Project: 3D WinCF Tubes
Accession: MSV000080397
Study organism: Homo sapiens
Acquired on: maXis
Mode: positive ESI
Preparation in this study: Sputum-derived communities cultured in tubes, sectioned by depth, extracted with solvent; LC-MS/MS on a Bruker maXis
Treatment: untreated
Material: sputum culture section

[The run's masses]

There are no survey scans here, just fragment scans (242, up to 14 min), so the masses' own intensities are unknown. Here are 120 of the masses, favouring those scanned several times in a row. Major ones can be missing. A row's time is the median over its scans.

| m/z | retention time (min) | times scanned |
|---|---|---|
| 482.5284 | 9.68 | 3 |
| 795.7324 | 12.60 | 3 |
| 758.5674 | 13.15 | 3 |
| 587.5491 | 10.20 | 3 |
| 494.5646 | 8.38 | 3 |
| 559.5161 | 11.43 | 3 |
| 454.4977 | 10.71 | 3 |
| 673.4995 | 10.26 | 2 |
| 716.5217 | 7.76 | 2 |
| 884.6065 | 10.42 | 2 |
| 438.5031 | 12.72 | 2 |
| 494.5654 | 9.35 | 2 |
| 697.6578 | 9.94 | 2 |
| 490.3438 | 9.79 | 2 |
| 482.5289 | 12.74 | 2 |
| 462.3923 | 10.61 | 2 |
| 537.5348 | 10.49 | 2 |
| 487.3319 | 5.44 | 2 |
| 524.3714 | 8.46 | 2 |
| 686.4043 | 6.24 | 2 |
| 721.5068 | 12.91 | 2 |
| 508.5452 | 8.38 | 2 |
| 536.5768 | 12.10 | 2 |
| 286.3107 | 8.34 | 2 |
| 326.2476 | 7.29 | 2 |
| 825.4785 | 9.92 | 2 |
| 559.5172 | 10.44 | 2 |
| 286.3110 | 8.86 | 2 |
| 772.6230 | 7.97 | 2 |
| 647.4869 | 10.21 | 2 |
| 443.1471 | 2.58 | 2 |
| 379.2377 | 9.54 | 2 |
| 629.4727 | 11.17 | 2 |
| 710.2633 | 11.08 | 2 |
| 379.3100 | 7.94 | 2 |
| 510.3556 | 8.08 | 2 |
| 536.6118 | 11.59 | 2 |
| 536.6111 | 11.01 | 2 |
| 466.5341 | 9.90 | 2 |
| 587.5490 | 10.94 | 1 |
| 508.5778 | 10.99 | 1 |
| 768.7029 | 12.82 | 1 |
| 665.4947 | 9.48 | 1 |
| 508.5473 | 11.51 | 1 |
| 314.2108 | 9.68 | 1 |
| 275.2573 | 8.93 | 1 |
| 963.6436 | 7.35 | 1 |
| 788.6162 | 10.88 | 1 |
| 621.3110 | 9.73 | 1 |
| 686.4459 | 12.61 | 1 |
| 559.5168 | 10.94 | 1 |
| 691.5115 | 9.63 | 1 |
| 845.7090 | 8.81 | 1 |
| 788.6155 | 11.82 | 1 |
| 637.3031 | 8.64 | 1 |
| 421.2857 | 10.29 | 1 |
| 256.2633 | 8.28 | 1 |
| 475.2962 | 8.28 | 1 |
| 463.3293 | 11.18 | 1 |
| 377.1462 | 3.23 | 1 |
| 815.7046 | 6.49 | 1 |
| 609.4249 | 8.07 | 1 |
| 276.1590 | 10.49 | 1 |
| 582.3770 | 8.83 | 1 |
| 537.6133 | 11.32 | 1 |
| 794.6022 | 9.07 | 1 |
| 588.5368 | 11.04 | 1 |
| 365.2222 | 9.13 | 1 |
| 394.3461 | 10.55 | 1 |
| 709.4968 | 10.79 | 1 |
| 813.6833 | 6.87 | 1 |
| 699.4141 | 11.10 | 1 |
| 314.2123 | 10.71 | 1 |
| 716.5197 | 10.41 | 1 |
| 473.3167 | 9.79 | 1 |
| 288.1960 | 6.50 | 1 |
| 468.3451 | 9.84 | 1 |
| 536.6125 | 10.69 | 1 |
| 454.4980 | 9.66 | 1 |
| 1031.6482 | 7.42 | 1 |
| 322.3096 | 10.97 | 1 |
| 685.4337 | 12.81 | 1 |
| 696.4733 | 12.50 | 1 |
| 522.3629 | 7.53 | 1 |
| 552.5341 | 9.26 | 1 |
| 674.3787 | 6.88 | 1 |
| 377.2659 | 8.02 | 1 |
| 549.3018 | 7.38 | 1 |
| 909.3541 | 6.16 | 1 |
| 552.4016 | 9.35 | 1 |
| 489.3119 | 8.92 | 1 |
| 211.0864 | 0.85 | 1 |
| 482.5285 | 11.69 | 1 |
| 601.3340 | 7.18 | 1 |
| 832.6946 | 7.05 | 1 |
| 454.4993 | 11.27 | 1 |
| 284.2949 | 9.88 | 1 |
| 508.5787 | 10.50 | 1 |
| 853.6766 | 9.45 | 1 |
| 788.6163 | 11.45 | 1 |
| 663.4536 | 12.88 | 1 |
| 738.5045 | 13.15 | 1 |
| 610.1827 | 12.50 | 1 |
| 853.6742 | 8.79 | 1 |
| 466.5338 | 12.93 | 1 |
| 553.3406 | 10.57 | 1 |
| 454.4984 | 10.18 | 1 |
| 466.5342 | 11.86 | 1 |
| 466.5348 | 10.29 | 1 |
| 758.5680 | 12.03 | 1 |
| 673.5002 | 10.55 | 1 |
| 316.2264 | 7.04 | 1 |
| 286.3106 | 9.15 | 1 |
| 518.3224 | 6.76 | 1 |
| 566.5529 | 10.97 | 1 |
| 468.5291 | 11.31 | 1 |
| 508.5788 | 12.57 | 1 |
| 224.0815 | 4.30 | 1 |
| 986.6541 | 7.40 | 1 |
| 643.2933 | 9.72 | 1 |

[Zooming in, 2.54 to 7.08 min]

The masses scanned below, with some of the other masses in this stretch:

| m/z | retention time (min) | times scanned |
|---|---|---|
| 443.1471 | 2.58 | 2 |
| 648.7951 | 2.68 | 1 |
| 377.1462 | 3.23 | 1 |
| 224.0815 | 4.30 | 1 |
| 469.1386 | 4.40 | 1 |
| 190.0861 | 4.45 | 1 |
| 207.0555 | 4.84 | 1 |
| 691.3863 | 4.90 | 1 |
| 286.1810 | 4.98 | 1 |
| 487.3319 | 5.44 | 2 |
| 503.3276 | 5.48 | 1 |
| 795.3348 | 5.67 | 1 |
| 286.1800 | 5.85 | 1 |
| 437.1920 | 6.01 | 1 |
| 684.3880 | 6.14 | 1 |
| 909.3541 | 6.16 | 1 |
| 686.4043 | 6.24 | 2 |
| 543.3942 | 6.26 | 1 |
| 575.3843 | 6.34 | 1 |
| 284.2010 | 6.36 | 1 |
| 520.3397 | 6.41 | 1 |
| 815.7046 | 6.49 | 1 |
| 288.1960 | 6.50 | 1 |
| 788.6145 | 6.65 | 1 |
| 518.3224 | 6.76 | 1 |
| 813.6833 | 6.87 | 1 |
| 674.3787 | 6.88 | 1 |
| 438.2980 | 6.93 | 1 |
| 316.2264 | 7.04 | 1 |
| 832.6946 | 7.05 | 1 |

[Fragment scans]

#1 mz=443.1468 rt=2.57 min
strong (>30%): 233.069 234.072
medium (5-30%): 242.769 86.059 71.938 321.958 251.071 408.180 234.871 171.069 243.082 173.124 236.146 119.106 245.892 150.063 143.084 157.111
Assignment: Tentatively Pyocyanin, C[n+]1c2ccccc2nc2c([O-])cccc21 (C13H10N2O, [2M+Na]+). This ion alone may not settle the call. (p = 0.58).
Peaks: m/z 86.059 C4H8NO+; m/z 143.084 C11H11+; m/z 150.063 C5H9N3NaO+

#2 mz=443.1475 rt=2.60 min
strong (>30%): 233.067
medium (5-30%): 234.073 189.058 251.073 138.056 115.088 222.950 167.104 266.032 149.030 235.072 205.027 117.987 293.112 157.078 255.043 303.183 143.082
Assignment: [2M+Na]+ of C13H10N2O, probably Pyocyanin, C[n+]1c2ccccc2nc2c([O-])cccc21. This ion alone may not settle the call. (p = 0.73).
Peaks: m/z 138.056 C7H8NO2+; m/z 233.067 C13H10N2NaO+

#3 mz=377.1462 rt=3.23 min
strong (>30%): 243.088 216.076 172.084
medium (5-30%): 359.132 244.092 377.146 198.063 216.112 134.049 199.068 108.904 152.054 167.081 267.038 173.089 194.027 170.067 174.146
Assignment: Tentatively Riboflavin, Cc1cc2nc3c(=O)[nH]c(=O)nc-3n(CC(O)C(O)C(O)CO)c2cc1C (C17H20N4O6, [M+H]+). (p = 0.58). Class: Pteridines and derivatives.
Peaks: m/z 152.054 C4H10NO5+; m/z 167.081 C8H11N2O2+; m/z 216.076 C11H10N3O2+ (C6H11NO4 lost); m/z 216.112 C12H14N3O+ (C5H7NO5 lost); m/z 359.132 C17H19N4O5+ (H2O lost); m/z 377.146 C17H21N4O6+ precursor
Structure candidates for C17H20N4O6 [M+H]+, most likely first: 0.58 Riboflavin, Cc1cc2nc3c(=O)[nH]c(=O)nc-3n(CC(O)C(O)C(O)CO)c2cc1C; 0.10 Cc1cc2nc3[nH]c(=O)n(CC(O)C(O)C(O)CO)c(=O)c3nc2cc1C; 0.08 Cc1cc2nc(-c3nnco3)c(=O)n(CC(O)C(O)C(O)CO)c2cc1C; 0.05 Cc1cccc2c1nc1c(=O)n(C)c(=O)nc-1n2CC(O)C(O)C(O)CO; 0.19 none of these

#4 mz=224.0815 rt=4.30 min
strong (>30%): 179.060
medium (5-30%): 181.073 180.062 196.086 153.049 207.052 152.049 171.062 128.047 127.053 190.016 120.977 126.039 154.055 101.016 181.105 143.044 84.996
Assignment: Likely formula C13H9N3O ([M+H]+, ion C13H10N3O+). (p = 0.96).
Peaks: m/z 127.053 C10H7+ (C3H3N3O lost); m/z 152.049 C11H6N+ (C2H4N2O lost); m/z 179.060 C12H7N2+ (CH3NO lost); m/z 196.086 C12H10N3+ (CO lost)
Structure candidates for C13H9N3O [M+H]+, most likely first: 0.39 phenazine-1-carboxamide, NC(=O)c1cccc2nc3ccccc3nc12; 0.61 none of these

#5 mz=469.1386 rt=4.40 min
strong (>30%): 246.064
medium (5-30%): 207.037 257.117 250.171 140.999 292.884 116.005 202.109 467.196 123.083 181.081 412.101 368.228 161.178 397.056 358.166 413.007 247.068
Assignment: Ion formula probably C26H18N6NaO2+. This ion alone may not settle the call.

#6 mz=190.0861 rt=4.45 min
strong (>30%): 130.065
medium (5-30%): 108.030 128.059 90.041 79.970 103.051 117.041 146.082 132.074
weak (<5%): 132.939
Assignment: Likely formula C11H11NO2 ([M+H]+, ion C11H12NO2+). (p = 0.97).
Peaks: m/z 130.065 C9H8N+ (C2H4O2 lost)
Structure candidates for C11H11NO2 [M+H]+, most likely first: 0.45 Indole-3-propionic acid, O=C(O)CCc1c[nH]c2ccccc12; 0.55 none of these

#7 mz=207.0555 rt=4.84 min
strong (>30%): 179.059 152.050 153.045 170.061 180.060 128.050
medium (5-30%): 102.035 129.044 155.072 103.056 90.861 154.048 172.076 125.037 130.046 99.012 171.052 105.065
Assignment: Ion formula C13H7N2O+; adduct and structure open.

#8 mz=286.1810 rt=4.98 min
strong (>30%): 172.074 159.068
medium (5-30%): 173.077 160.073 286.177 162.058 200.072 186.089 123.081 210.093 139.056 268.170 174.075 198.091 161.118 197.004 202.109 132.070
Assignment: Likely formula C18H23NO2 ([M+H]+, ion C18H24NO2+). Much of the strong signal is not assigned to this ion.

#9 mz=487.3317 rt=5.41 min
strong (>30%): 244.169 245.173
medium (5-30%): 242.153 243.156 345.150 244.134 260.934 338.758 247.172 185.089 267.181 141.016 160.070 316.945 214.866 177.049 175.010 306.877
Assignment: Ion formula C32H43N2O2+; adduct and structure open. A better scan would help confirm this. (p = 0.97).
Peaks: m/z 242.153 C16H20NO+; m/z 244.134 C15H18NO2+; m/z 244.169 C16H22NO+

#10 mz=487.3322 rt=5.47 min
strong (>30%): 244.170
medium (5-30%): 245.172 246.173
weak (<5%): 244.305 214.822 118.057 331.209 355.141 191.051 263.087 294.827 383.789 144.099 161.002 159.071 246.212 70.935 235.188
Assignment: [2M+H]+ of C16H21NO, probably HHQ, CCCCCCCc1cc(=O)c2ccccc2[nH]1. This ion alone may not settle the call. (p = 0.74).
Peaks: m/z 244.170 C16H22NO+

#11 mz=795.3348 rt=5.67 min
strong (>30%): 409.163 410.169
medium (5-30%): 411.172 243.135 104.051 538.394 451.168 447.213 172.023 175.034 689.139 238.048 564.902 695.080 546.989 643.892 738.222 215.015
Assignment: Likely formula C22H26O6 ([2M+Na]+, ion C44H52NaO12+). This ion alone may not settle the call. (p = 0.72).
Peaks: m/z 215.015 C6H8NaO7+

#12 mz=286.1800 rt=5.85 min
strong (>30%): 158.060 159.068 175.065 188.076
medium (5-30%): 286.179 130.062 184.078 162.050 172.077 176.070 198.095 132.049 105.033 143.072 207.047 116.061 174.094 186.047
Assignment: Likely formula C18H23NO2 ([M+H]+, ion C18H24NO2+). Much of the strong signal is not assigned to this ion.

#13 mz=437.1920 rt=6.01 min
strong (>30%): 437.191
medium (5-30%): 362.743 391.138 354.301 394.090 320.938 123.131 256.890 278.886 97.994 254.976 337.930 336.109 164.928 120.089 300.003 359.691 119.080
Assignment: Ion formula probably C24H30NaO6+. A better scan would help confirm this.

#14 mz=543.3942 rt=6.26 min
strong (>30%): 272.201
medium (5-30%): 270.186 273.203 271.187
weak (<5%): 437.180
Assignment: Ion formula probably C36H51N2O2+. (p = 0.76).
Peaks: m/z 270.186 C18H24NO+; m/z 272.201 C18H26NO+

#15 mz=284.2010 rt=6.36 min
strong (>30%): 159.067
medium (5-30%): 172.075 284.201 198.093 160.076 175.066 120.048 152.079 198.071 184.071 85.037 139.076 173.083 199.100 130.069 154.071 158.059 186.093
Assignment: Likely formula C19H25NO ([M+H]+, ion C19H26NO+). (p = 0.78). Class: Quinolines and derivatives.
Peaks: m/z 158.059 C10H8NO+ (C9H18 lost); m/z 160.076 C10H10NO+ (C9H16 lost); m/z 172.075 C11H10NO+ (C8H16 lost); m/z 284.201 C19H26NO+ precursor

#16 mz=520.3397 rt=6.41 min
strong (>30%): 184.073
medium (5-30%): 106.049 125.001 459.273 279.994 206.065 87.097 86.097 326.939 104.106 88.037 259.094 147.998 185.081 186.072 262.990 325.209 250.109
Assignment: LPC 18:2, C26H50NO7P, [M+H]+; lysophosphatidylcholine by its class-specific fragments. Double-bond position and branching are not determined.
Peaks: m/z 86.097 C5H12N+; m/z 104.106 C5H14NO+; m/z 106.049 C3H8NO3+; m/z 125.001 C2H6O4P+; m/z 184.073 C5H15NO4P+; m/z 185.081 C9H13O4+

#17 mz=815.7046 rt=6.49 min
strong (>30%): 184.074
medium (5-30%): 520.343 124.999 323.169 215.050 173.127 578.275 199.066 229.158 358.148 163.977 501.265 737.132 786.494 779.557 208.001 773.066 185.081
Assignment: Ion formula C47H96N2O6P+; adduct and structure open. A better scan would help confirm this. (p = 0.95).
Peaks: m/z 173.127 C8H17N2O2+; m/z 229.158 C16H21O+; m/z 323.169 C13H28N2O5P+

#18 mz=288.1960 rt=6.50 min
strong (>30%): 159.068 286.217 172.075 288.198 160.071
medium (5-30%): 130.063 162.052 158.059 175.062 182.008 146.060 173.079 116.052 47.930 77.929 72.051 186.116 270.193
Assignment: Ion formula C18H26NO2+; adduct and structure open. Much of the strong signal is not assigned to this ion.

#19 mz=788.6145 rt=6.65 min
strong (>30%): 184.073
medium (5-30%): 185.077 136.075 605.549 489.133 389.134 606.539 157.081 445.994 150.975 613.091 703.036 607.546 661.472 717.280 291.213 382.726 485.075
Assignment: Ion formula probably C44H87NO8P+.

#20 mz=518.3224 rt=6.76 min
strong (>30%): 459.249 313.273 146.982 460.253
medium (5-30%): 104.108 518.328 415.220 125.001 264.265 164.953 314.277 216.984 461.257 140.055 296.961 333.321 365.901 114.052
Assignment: A weak lead: LPC 16:0, C24H50NO7P, [M+Na]+. (p = 0.57).
Peaks: m/z 114.052 C3H9NNaO2+; m/z 146.982 C2H5NaO4P+; m/z 264.265 C16H35NNa+; m/z 313.273 C19H37O3+; m/z 415.220 C19H37NaO6P+ (C5H13NO lost); m/z 459.249 C21H41NaO7P+ (C3H9N lost)

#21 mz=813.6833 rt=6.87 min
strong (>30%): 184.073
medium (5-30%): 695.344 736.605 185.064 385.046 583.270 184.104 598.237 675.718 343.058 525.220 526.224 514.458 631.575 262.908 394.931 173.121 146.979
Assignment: Likely formula C47H93N2O6P ([M+H]+, ion C47H94N2O6P+). (p = 0.74).
Peaks: m/z 184.073 C5H15NO4P+

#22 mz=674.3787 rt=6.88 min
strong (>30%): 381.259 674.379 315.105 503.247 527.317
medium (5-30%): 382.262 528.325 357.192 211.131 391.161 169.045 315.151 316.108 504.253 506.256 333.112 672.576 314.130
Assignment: Ion formula probably C32H58NaO13+. What was isolated is the M+1 isotope of that ion. (p = 0.66)

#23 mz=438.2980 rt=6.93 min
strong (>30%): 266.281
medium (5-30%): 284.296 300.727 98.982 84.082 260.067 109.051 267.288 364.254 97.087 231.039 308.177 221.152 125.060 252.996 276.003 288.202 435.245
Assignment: Ion formula C21H45NO6P+; adduct and structure open. A better scan would help confirm this.

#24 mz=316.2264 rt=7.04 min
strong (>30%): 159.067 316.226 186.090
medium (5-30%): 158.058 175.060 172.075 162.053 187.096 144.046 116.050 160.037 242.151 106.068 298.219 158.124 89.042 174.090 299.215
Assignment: Ion formula C20H30NO2+; adduct and structure open. (p = 0.98). Class: Quinolines and derivatives.
Peaks: m/z 116.050 C8H6N+; m/z 162.053 C9H8NO2+ (C11H22 lost); m/z 172.075 C11H10NO+ (C9H20O lost); m/z 174.090 C11H12NO+ (C9H18O lost); m/z 186.090 C12H12NO+ (C8H18O lost); m/z 242.151 C16H20NO+ (C4H10O lost); m/z 316.226 C20H30NO2+ precursor

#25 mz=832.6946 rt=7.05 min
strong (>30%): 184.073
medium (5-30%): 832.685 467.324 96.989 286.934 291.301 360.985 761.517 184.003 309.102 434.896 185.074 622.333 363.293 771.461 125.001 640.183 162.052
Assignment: Ion formula probably C47H96N2O7P+.

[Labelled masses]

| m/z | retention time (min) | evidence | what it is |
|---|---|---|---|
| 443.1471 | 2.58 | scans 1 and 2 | likely Pyocyanin, C13H10N2O [2M+Na]+ |
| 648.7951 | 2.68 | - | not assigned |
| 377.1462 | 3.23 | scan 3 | tentatively Riboflavin, C17H20N4O6 [M+H]+ |
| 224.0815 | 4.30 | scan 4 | probably C13H9N3O [M+H]+ |
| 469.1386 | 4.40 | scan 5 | tentatively C26H18N6NaO2+ |
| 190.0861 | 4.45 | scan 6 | probably C11H11NO2 [M+H]+ |
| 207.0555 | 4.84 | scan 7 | probably C13H7N2O+ |
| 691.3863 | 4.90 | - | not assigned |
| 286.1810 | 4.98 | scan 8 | probably C18H23NO2 [M+H]+ (the spectrum may be mixed) |
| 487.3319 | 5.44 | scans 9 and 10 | likely HHQ, C16H21NO [2M+H]+ |
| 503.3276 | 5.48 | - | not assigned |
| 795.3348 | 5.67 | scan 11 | probably C22H26O6 [2M+Na]+ |
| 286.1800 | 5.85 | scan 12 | probably C18H23NO2 [M+H]+ (the spectrum may be mixed) |
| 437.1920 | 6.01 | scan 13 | tentatively C24H30NaO6+ |
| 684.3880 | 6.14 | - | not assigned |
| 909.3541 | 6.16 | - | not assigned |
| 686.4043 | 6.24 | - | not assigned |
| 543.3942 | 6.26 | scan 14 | tentatively C36H51N2O2+ |
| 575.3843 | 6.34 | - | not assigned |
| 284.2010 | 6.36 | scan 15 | probably C19H25NO [M+H]+ |
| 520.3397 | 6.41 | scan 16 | LPC 18:2, C26H50NO7P [M+H]+ |
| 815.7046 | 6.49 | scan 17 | probably C47H96N2O6P+ |
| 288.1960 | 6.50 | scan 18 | probably C18H26NO2+ (the spectrum may be mixed) |
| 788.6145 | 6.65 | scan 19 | tentatively C44H87NO8P+ |
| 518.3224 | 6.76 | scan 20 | tentatively LPC 16:0, C24H50NO7P [M+Na]+ |
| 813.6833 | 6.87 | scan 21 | probably C47H93N2O6P [M+H]+ |
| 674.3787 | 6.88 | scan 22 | perhaps an isotope peak of C32H58NaO13+ |
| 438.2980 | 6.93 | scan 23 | probably C21H45NO6P+ |
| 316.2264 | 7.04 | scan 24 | C20H30NO2+ |
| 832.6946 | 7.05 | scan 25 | perhaps an isotope peak of C47H96N2O7P+ |